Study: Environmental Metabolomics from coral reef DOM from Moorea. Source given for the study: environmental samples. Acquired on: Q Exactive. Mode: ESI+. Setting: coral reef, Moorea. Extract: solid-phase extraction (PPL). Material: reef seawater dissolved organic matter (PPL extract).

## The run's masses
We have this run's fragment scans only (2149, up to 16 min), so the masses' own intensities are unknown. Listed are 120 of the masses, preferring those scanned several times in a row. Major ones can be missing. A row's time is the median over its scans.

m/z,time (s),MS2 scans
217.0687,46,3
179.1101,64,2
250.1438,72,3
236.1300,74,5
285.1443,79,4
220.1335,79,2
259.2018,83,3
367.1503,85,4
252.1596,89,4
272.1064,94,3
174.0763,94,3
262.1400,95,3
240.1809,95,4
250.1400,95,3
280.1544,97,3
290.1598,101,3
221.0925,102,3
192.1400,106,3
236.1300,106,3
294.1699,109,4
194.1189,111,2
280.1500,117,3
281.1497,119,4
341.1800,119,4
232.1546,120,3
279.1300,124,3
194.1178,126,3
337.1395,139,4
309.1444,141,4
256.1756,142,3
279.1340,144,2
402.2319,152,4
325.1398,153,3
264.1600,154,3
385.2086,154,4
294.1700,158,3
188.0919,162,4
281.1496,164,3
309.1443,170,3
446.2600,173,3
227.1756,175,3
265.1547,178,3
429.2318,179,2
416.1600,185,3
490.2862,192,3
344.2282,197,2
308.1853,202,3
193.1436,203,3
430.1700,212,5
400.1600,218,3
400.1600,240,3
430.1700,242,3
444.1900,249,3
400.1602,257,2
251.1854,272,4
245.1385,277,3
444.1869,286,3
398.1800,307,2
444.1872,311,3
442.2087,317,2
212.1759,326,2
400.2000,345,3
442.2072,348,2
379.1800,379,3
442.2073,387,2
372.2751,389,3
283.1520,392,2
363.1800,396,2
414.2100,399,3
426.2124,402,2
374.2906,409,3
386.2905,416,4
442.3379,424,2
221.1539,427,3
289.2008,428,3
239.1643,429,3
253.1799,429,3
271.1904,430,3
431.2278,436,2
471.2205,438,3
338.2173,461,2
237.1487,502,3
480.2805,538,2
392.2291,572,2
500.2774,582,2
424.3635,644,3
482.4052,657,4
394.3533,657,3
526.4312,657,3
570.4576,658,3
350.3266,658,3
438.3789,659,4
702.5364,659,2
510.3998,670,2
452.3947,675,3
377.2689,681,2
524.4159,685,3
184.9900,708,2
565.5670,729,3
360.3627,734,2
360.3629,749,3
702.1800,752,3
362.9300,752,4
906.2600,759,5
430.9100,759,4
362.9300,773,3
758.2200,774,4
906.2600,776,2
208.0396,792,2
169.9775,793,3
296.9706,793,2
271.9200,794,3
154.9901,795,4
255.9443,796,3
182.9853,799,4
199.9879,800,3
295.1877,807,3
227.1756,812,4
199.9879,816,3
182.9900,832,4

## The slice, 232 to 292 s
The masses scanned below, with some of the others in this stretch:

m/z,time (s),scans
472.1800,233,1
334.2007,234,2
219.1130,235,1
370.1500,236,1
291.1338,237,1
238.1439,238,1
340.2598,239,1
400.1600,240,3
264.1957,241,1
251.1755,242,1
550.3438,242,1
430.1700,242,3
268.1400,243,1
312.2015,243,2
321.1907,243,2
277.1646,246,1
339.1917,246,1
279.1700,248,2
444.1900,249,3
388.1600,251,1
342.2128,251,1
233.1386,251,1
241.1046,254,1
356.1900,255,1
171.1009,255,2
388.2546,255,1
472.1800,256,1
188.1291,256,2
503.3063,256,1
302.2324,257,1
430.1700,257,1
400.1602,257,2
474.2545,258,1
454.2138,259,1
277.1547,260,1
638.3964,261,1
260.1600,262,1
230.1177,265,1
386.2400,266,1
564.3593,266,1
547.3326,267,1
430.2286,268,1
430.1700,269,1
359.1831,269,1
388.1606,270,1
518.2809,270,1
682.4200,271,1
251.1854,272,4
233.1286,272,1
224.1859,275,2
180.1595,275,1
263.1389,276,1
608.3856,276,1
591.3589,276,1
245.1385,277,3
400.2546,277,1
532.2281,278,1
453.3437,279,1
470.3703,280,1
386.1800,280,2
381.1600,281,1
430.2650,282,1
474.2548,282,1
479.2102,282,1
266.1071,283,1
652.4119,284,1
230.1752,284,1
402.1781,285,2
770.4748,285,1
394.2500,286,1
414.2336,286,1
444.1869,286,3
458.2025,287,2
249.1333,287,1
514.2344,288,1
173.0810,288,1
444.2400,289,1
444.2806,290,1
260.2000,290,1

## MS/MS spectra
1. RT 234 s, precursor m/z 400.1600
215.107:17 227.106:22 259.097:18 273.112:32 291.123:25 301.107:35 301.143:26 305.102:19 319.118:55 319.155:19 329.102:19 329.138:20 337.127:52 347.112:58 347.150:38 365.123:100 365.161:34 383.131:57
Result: C18H26NO9+; most likely C18H22O9 as [M+NH4]+. No structure assigned.
Peak formulas, by exact mass:
215.107: C14H15O2+
227.106: C15H15O2+
259.097: C15H15O4+
273.112: C16H17O4+
291.123: C16H19O5+
301.107: C17H17O5+
305.102: C16H17O6+
319.118: C17H19O6+
329.102: C18H17O6+
337.127: C17H21O7+
347.112: C18H19O7+
365.123: C18H21O8+

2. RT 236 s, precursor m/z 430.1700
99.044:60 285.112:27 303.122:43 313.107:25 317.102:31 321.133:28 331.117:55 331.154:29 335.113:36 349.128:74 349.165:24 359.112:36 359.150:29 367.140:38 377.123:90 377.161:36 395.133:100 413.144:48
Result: C19H28NO10+; most likely C19H24O10 as [M+NH4]+. No structure assigned.
Peak formulas, by exact mass:
99.044: C5H7O2+
285.112: C17H17O4+
303.122: C17H19O5+
313.107: C18H17O5+
317.102: C17H17O6+
321.133: C17H21O6+
331.117: C18H19O6+
335.113: C17H19O7+
349.128: C18H21O7+
377.123: C19H21O8+
395.133: C19H23O9+
413.144: C19H25O10+

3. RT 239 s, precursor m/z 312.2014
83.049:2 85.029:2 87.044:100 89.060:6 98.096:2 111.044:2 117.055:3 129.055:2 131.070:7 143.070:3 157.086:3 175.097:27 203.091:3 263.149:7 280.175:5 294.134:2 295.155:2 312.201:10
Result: C13H30NO7+; most likely C13H26O7 as [M+NH4]+. No structure assigned. Likely class: Organooxygen compounds.
Peak formulas, by exact mass:
87.044: C4H7O2+
89.060: C4H9O2+
131.070: C6H11O3+
263.149: C12H23O6+
280.175: C12H26NO6+
312.201: C13H30NO7+ (precursor)
Possible structures for C13H26O7 [M+NH4]+ (probability):
18% COCCOCCOCCOCCOCCOC(C)=O
7% 2-methoxy-1,4,7,10,13,16-hexaoxacyclooctadecane, COC1COCCOCCOCCOCCOCCO1
3% COCCOCCOCCOCCOCCOCC=O
72% not listed

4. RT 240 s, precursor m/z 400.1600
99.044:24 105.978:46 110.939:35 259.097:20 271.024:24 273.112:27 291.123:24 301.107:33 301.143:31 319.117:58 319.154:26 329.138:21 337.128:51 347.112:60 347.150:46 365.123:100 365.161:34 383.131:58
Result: Ion formula C18H26NO9+; adduct and structure open.
Peak formulas, by exact mass:
99.044: C5H7O2+
259.097: C15H15O4+
273.112: C16H17O4+
291.123: C16H19O5+
301.107: C17H17O5+
319.117: C17H19O6+
337.128: C17H21O7+
347.112: C18H19O7+
365.123: C18H21O8+

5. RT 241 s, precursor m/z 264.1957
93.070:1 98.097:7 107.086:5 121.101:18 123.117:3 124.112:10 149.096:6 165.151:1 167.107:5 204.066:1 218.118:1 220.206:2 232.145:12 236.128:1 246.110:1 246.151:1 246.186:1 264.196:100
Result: Ion formula C16H26NO2+; adduct and structure open.
Peak formulas, by exact mass:
93.070: C7H9+
98.097: C6H12N+
107.086: C8H11+
121.101: C9H13+
123.117: C9H15+
124.112: C8H14N+
149.096: C10H13O+
167.107: C10H15O2+
220.206: C15H26N+
232.145: C15H20O2+•
246.186: C16H24NO+
264.196: C16H26NO2+ (precursor)

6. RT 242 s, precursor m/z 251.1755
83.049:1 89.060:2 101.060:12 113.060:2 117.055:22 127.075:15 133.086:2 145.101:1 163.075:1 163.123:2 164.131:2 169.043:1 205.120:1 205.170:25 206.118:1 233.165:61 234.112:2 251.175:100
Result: C14H23N2O2+; most likely C14H22N2O2 as [M+H]+. No structure assigned.
Peak formulas, by exact mass:
101.060: C5H9O2+
127.075: C7H11O2+
205.170: C13H21N2+
233.165: C14H21N2O+
251.175: C14H23N2O2+ (precursor)

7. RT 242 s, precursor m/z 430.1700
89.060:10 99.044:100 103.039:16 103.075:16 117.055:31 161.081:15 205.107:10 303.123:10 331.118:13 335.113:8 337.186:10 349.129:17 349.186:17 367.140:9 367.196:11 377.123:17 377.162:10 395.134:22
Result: C19H28NO10+; most likely C19H24O10 as [M+NH4]+. No structure assigned.
Peak formulas, by exact mass:
89.060: C4H9O2+
99.044: C5H7O2+
103.039: C4H7O3+
103.075: C5H11O2+
117.055: C5H9O3+
161.081: C7H13O4+
205.107: C9H17O5+
303.123: C17H19O5+
331.118: C18H19O6+
335.113: C17H19O7+
349.129: C18H21O7+
367.140: C18H23O8+
377.123: C19H21O8+
395.134: C19H23O9+

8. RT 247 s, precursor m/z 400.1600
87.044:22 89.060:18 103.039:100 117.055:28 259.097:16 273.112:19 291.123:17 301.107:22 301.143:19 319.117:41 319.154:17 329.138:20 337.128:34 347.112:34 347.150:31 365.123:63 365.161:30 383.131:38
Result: C18H26NO9+; most likely C18H22O9 as [M+NH4]+. No structure assigned.
Peak formulas, by exact mass:
87.044: C4H7O2+
89.060: C4H9O2+
103.039: C4H7O3+
117.055: C5H9O3+
259.097: C15H15O4+
273.112: C16H17O4+
291.123: C16H19O5+
301.107: C17H17O5+
319.117: C17H19O6+
337.128: C17H21O7+
347.112: C18H19O7+
365.123: C18H21O8+

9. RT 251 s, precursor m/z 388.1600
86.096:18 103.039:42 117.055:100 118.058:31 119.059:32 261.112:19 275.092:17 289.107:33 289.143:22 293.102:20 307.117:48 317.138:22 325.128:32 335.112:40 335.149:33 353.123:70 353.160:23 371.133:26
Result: C17H26NO9+; most likely C17H22O9 as [M+NH4]+. No structure assigned.
Peak formulas, by exact mass:
103.039: C4H7O3+
117.055: C5H9O3+
261.112: C15H17O4+
275.092: C15H15O5+
289.107: C16H17O5+
293.102: C15H17O6+
307.117: C16H19O6+
325.128: C16H21O7+
335.112: C17H19O7+
353.123: C17H21O8+

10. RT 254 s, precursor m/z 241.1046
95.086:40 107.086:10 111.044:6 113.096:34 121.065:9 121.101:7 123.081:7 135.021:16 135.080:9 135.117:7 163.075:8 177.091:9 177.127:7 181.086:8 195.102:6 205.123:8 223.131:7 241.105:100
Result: Best ion formula, uncertain: C10H18NaO5+. Another ion of the same compound would help confirm this.
Peak formulas, by exact mass:
95.086: C7H11+
107.086: C8H11+
111.044: C6H7O2+
113.096: C7H13O+
121.065: C8H9O+
121.101: C9H13+
123.081: C8H11O+
135.080: C9H11O+
163.075: C10H11O2+
181.086: C10H13O3+
241.105: C10H18NaO5+ (precursor)

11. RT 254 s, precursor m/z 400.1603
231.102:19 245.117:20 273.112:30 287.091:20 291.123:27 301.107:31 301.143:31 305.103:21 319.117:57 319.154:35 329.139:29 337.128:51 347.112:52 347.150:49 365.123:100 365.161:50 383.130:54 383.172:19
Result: C18H26NO9+; most likely C18H22O9 as [M+NH4]+. No structure assigned.
Peak formulas, by exact mass:
231.102: C14H15O3+
245.117: C15H17O3+
273.112: C16H17O4+
287.091: C16H15O5+
291.123: C16H19O5+
301.107: C17H17O5+
305.103: C16H17O6+
319.117: C17H19O6+
337.128: C17H21O7+
347.112: C18H19O7+
365.123: C18H21O8+

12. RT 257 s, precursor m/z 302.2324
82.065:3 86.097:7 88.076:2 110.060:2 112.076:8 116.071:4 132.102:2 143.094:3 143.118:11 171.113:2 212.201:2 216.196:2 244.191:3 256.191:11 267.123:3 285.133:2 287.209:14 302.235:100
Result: Mass differences fit C2H6O to 256.191. Low-mass fragments fit 132.102 C6H14NO2+, 116.071 C5H10NO2+, 112.076 C6H10NO+, 88.076 C4H10NO+, 86.097 C5H12N+, 82.065 C5H8N+. Commonly read as 86.097 (leucine or isoleucine immonium), though other structures fit.

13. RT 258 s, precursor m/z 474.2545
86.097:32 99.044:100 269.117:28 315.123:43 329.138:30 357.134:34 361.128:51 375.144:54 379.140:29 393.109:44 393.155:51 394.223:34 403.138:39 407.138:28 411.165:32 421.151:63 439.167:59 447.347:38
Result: Low-mass fragments fit 99.044 C5H7O2+, 86.097 C5H12N+. Commonly read as 86.097 (leucine or isoleucine immonium), though other structures fit.

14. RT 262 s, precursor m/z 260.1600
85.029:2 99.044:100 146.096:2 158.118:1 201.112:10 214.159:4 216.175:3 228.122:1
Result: Low-mass fragments fit 99.044 C5H7O2+. Formula candidates: C11H22N3O4+ 0.11.

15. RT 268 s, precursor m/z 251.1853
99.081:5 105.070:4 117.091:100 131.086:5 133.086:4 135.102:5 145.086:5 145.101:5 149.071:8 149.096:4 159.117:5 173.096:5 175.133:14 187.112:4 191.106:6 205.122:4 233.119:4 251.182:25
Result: C12H27O5+; most likely C12H26O5 as [M+H]+. No structure assigned.
Peak formulas, by exact mass:
99.081: C6H11O+
117.091: C6H13O2+
131.086: C10H11+
133.086: C6H13O3+
135.102: C6H15O3+
149.096: C10H13O+
175.133: C9H19O3+

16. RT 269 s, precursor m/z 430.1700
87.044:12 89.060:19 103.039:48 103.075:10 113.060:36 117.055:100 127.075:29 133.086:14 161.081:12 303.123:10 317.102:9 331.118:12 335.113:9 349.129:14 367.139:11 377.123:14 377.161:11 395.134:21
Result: C19H28NO10+; most likely C19H24O10 as [M+NH4]+. No structure assigned.
Peak formulas, by exact mass:
87.044: C4H7O2+
89.060: C4H9O2+
103.039: C4H7O3+
103.075: C5H11O2+
113.060: C6H9O2+
117.055: C5H9O3+
127.075: C7H11O2+
133.086: C6H13O3+
161.081: C7H13O4+
303.123: C17H19O5+
317.102: C17H17O6+
331.118: C18H19O6+
335.113: C17H19O7+
349.129: C18H21O7+
367.139: C18H23O8+
377.123: C19H21O8+
395.134: C19H23O9+

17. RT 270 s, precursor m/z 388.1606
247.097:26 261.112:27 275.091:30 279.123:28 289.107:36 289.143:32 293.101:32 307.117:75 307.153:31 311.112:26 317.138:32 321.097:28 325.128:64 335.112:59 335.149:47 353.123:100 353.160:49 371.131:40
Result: C17H26NO9+; most likely C17H22O9 as [M+NH4]+. No structure assigned. Likely class: Prenol lipids.
Peak formulas, by exact mass:
247.097: C14H15O4+
261.112: C15H17O4+
275.091: C15H15O5+
279.123: C15H19O5+
289.107: C16H17O5+
293.101: C15H17O6+
307.117: C16H19O6+
311.112: C15H19O7+
321.097: C16H17O7+
325.128: C16H21O7+
335.112: C17H19O7+
353.123: C17H21O8+

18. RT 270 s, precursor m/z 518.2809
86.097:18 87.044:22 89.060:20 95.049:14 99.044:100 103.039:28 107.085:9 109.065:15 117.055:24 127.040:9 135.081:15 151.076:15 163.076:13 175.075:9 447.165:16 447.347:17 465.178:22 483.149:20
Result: C21H44NO13+; most likely C21H40O13 as [M+NH4]+. No structure assigned. Likely class: Carboxylic acids and derivatives. This scan alone may not settle the call.
Peak formulas, by exact mass:
87.044: C4H7O2+
89.060: C4H9O2+
95.049: C6H7O+
99.044: C5H7O2+
103.039: C4H7O3+
107.085: C8H11+
109.065: C7H9O+
117.055: C5H9O3+
127.040: C6H7O3+
135.081: C9H11O+
151.076: C9H11O2+
163.076: C10H11O2+
175.075: C11H11O2+

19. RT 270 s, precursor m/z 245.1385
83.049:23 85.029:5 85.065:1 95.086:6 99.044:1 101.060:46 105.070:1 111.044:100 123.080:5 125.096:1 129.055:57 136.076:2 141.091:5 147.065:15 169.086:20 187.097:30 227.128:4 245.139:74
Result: Ion formula C12H21O5+; adduct and structure open.
Peak formulas, by exact mass:
83.049: C5H7O+
85.029: C4H5O2+
95.086: C7H11+
101.060: C5H9O2+
111.044: C6H7O2+
123.080: C8H11O+
129.055: C6H9O3+
141.091: C8H13O2+
147.065: C6H11O4+
169.086: C9H13O3+
187.097: C9H15O4+
245.139: C12H21O5+ (precursor)

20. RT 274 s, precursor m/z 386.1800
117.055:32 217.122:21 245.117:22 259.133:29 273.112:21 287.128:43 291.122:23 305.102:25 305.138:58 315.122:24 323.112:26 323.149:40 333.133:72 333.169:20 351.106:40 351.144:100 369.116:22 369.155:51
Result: C18H28NO8+; most likely C18H24O8 as [M+NH4]+. No structure assigned.
Peak formulas, by exact mass:
117.055: C5H9O3+
217.122: C14H17O2+
245.117: C15H17O3+
259.133: C16H19O3+
273.112: C16H17O4+
287.128: C17H19O4+
291.122: C16H19O5+
305.102: C16H17O6+
305.138: C17H21O5+
315.122: C18H19O5+
323.112: C16H19O7+
323.149: C17H23O6+
333.133: C18H21O6+
351.144: C18H23O7+
369.155: C18H25O8+

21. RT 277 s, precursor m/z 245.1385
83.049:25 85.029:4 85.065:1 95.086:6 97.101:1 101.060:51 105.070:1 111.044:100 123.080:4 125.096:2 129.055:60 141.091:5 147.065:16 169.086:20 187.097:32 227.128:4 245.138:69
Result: Ion formula C12H21O5+; adduct and structure open.
Peak formulas, by exact mass:
83.049: C5H7O+
85.029: C4H5O2+
95.086: C7H11+
101.060: C5H9O2+
111.044: C6H7O2+
123.080: C8H11O+
129.055: C6H9O3+
141.091: C8H13O2+
147.065: C6H11O4+
169.086: C9H13O3+
187.097: C9H15O4+
227.128: C12H19O4+
245.138: C12H21O5+ (precursor)

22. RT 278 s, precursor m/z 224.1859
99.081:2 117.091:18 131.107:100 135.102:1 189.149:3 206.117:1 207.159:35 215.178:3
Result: C10H26NO4+; most likely C10H22O4 as [M+NH4]+. No structure assigned. Likely class: Organooxygen compounds.
Peak formulas, by exact mass:
117.091: C6H13O2+
131.107: C7H15O2+
207.159: C10H23O4+
Possible structures for C10H22O4 [M+NH4]+ (probability):
8% COCC(C)OCC(C)OCC(C)O
7% 3-[3-(3-methoxypropoxy)propoxy]propan-1-ol, COCCCOCCCOCCCO
7% 1-[1-(2-methoxypropoxy)propan-2-yloxy]propan-2-ol, COC(C)COCC(C)OCC(C)O
3% 1-[2-(2-methoxypropoxy)propoxy]propan-2-ol, COC(C)COC(C)COCC(C)O
75% not listed

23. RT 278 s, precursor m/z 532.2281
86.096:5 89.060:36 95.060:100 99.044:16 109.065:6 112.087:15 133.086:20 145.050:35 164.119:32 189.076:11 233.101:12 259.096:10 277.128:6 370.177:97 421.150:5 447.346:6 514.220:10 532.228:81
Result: Mass differences fit C6H10O5 to 370.177. Low-mass fragments fit 164.119 C9H14N3+, 145.050 C6H9O4+, 133.086 C6H13O3+, 112.087 C5H10N3+, 109.065 C7H9O+, 99.044 C5H7O2+, 95.060 C5H7N2+, 89.060 C4H9O2+, 86.096 C5H12N+. Commonly read as 133.086 (polyethylene glycol unit), 89.060 (polyethylene glycol unit), though other structures fit. Formula candidates: C26H34N3O9+ 0.10.

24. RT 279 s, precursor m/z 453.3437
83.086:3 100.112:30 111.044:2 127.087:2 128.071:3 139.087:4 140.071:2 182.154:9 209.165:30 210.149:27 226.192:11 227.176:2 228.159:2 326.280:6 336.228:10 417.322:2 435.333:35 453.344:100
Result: Ion formula C24H45N4O4+; adduct and structure open. Likely class: Lactams.
Peak formulas, by exact mass:
83.086: C6H11+
100.112: C6H14N+
111.044: C6H7O2+
127.087: C6H11N2O+
128.071: C6H10NO2+
139.087: C7H11N2O+
140.071: C7H10NO2+
182.154: C11H20NO+
209.165: C12H21N2O+
210.149: C12H20NO2+
226.192: C12H24N3O+
227.176: C12H23N2O2+
228.159: C12H22NO3+
326.280: C18H36N3O2+
336.228: C18H30N3O3+
417.322: C24H41N4O2+
435.333: C24H43N4O3+
453.344: C24H45N4O4+ (precursor)

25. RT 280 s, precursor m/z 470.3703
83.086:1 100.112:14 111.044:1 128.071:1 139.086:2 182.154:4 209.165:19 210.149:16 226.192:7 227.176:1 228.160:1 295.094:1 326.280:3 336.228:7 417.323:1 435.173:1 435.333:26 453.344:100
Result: [M+NH4]+ of C24H44N4O4; best candidate, uncertain: O=C1CCCCC(=O)NCCCCCCNC(=O)CCCCC(=O)NCCCCCCN1. Likely class: Lactams.
Peak formulas, by exact mass:
100.112: C6H14N+
209.165: C12H21N2O+
210.149: C12H20NO2+
226.192: C12H24N3O+
435.333: C24H43N4O3+
453.344: C24H45N4O4+
Possible structures for C24H44N4O4 [M+NH4]+ (probability):
68% O=C1CCCCC(=O)NCCCCCCNC(=O)CCCCC(=O)NCCCCCCN1
32% not listed

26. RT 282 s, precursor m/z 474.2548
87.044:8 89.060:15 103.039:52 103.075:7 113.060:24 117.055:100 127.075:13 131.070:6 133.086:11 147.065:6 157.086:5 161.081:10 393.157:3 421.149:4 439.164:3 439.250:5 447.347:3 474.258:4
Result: [M+NH4]+ of C19H36O12; a weak lead is COC(=O)COCCOCCOCCOCCOCCOCCOCCOCC(=O)O or something close to it. Likely class: Carboxylic acids and derivatives.
Peak formulas, by exact mass:
87.044: C4H7O2+
89.060: C4H9O2+
103.039: C4H7O3+
103.075: C5H11O2+
113.060: C6H9O2+
117.055: C5H9O3+
127.075: C7H11O2+
131.070: C6H11O3+
133.086: C6H13O3+
147.065: C6H11O4+
157.086: C8H13O3+
161.081: C7H13O4+
474.258: C19H40NO12+ (precursor)
Possible structures for C19H36O12 [M+NH4]+ (probability):
21% COC(=O)COCCOCCOCCOCCOCCOCCOCCOCC(=O)O
79% not listed

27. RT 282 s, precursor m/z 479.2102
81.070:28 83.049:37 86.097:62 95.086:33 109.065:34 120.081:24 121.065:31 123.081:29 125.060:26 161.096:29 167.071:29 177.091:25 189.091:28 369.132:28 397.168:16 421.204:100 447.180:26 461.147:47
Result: Appears at about the same time as scan 26, and the two masses fit one molecule, C19H36O12, as [M+NH4]+ there and [M+Na]+ here. From this scan alone: Low-mass fragments fit 167.071 C9H11O3+, 125.060 C7H9O2+, 123.081 C8H11O+, 121.065 C8H9O+, 120.081 C8H10N+, 109.065 C7H9O+, 95.086 C7H11+, 86.097 C5H12N+, 83.049 C5H7O+, 81.070 C6H9+. Commonly read as 120.081 (phenylalanine immonium), 86.097 (leucine or isoleucine immonium), though other structures fit.

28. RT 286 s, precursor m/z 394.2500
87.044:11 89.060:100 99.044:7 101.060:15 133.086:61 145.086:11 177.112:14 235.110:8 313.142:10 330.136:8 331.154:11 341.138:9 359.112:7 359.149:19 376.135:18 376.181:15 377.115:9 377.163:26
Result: Low-mass fragments fit 145.086 C7H13O3+, 133.086 C6H13O3+, 101.060 C5H9O2+, 99.044 C5H7O2+, 89.060 C4H9O2+, 87.044 C4H7O2+. Commonly read as 133.086 (polyethylene glycol unit), 89.060 (polyethylene glycol unit), though other structures fit.

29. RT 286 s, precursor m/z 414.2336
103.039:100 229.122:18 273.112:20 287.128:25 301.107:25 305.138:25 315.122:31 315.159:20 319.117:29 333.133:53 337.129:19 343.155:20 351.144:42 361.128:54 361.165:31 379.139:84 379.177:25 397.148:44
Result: Low-mass fragments fit 103.039 C4H7O3+.

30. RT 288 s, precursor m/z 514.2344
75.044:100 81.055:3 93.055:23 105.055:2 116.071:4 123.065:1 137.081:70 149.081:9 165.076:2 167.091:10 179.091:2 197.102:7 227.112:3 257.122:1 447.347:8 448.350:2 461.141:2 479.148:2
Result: Best ion formula, uncertain: C17H40NO16+.
Peak formulas, by exact mass:
75.044: C3H7O2+
93.055: C3H9O3+
137.081: C5H13O4+
149.081: C6H13O4+
167.091: C6H15O5+
197.102: C7H17O6+

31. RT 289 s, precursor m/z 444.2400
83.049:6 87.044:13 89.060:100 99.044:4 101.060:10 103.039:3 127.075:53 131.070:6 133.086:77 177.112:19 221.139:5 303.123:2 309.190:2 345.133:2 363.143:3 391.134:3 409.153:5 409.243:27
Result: Low-mass fragments fit 133.086 C6H13O3+, 131.070 C6H11O3+, 127.075 C7H11O2+, 101.060 C5H9O2+, 89.060 C4H9O2+, 87.044 C4H7O2+, 83.049 C5H7O+. Commonly read as 133.086 (polyethylene glycol unit), 89.060 (polyethylene glycol unit), though other structures fit.

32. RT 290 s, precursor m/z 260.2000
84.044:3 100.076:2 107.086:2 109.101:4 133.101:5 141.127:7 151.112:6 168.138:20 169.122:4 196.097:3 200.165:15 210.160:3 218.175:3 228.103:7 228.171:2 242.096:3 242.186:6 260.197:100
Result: Low-mass fragments fit 168.138 C10H18NO+, 151.112 C10H15O+, 141.127 C9H17O+, 133.101 C10H13+, 109.101 C8H13+, 107.086 C8H11+, 100.076 C5H10NO+, 84.044 C4H6NO+. Commonly read as 84.044 (glutamate or glutamine fragment), though other structures fit.

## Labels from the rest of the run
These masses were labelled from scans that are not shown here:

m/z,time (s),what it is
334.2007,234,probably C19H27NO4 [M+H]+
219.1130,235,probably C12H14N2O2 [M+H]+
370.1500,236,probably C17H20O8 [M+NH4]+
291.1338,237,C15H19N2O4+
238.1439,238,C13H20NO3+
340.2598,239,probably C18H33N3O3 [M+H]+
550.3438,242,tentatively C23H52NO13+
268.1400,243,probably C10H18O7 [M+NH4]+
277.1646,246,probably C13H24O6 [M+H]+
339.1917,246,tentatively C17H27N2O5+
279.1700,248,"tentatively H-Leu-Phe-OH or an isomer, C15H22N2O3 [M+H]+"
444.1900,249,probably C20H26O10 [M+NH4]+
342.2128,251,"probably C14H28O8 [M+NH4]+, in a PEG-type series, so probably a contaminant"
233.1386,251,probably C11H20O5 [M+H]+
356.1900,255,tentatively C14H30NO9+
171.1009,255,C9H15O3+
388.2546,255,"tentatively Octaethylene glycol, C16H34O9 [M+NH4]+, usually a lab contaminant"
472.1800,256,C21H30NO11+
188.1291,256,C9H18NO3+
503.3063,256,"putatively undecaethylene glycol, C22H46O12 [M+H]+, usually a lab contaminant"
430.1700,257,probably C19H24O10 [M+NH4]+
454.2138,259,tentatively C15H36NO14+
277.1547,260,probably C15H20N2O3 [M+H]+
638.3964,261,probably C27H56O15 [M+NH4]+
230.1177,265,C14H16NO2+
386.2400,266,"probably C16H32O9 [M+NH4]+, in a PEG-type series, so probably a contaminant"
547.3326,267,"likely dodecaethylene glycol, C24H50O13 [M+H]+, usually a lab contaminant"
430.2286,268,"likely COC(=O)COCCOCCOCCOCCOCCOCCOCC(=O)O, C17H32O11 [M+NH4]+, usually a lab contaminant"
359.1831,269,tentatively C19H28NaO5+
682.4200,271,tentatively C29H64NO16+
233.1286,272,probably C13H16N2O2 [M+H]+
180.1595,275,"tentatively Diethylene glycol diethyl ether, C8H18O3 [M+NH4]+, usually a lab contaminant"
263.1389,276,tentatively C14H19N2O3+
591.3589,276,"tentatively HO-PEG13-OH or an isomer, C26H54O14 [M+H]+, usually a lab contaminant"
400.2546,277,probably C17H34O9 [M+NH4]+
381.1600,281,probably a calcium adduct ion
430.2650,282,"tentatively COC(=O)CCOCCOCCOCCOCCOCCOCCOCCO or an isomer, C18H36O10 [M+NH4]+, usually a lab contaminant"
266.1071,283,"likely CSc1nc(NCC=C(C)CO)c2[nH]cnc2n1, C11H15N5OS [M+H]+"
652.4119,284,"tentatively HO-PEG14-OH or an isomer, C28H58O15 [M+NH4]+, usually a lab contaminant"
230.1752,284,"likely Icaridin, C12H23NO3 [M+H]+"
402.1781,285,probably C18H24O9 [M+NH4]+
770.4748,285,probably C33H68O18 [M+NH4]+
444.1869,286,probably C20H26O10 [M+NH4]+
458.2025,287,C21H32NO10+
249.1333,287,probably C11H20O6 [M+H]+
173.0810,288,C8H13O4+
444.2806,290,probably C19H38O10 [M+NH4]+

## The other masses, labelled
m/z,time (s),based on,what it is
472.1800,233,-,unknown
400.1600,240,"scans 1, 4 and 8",probably C18H22O9 [M+NH4]+
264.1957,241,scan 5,C16H26NO2+
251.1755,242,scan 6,probably C14H22N2O2 [M+H]+
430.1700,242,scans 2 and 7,probably C19H24O10 [M+NH4]+
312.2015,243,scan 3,probably C13H26O7 [M+NH4]+
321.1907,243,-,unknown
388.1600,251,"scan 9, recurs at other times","probably C17H22O9 [M+NH4]+ (perhaps background, or a peak's tail)"
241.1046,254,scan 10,tentatively C10H18NaO5+
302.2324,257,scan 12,unknown
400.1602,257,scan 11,probably C18H22O9 [M+NH4]+
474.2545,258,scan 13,unknown
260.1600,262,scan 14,unknown
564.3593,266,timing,"probably [M+NH4]+ of the molecule that gives 547.3326 (likely dodecaethylene glycol), usually a lab contaminant"
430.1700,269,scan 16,probably C19H24O10 [M+NH4]+
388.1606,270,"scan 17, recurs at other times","probably C17H22O9 [M+NH4]+ (perhaps background, or a peak's tail)"
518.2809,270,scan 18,probably C21H40O13 [M+NH4]+
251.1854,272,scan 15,probably C12H26O5 [M+H]+
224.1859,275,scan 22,probably C10H22O4 [M+NH4]+
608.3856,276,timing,"probably [M+NH4]+ of the molecule that gives 591.3589 (tentatively HO-PEG13-OH or an isomer), usually a lab contaminant"
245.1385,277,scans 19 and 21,C12H21O5+
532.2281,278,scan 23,unknown
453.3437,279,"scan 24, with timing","probably [M+H]+ of the molecule that gives 470.3703 (tentatively O=C1CCCCC(=O)NCCCCCCNC(=O)CCCCC(=O)NCCCCCCN1), usually a lab contaminant"
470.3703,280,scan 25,"tentatively O=C1CCCCC(=O)NCCCCCCNC(=O)CCCCC(=O)NCCCCCCN1, C24H44N4O4 [M+NH4]+, usually a lab contaminant"
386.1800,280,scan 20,probably C18H24O8 [M+NH4]+
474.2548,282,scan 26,"tentatively COC(=O)COCCOCCOCCOCCOCCOCCOCCOCC(=O)O or an isomer, C19H36O12 [M+NH4]+, usually a lab contaminant"
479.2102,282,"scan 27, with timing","probably [M+Na]+ of the molecule that gives 474.2548 (tentatively COC(=O)COCCOCCOCCOCCOCCOCCOCCOCC(=O)O or an isomer), usually a lab contaminant"
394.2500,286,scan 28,unknown
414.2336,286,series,"probably an ethoxylated polymer, one of a series 44.026 Da apart in neutral mass"
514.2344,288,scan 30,tentatively C17H40NO16+
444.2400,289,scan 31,unknown
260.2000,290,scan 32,unknown

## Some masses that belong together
- At 267 s, 2 masses probably come from one molecule, likely dodecaethylene glycol (C24H50O13), usually a lab contaminant: 547.3326 [M+H]+ and 564.3593 [M+NH4]+.
- At 276 s, 2 masses probably come from one molecule, tentatively HO-PEG13-OH or an isomer (C26H54O14), usually a lab contaminant: 591.3589 [M+H]+ and 608.3856 [M+NH4]+.
- At 280 s, 2 masses probably come from one molecule, tentatively O=C1CCCCC(=O)NCCCCCCNC(=O)CCCCC(=O)NCCCCCCN1 (C24H44N4O4), usually a lab contaminant: 470.3703 [M+NH4]+ and 453.3437 [M+H]+.
- At 282 s, 2 masses probably come from one molecule, tentatively COC(=O)COCCOCCOCCOCCOCCOCCOCCOCC(=O)O or an isomer (C19H36O12), usually a lab contaminant: 474.2548 [M+NH4]+ and 479.2102 [M+Na]+.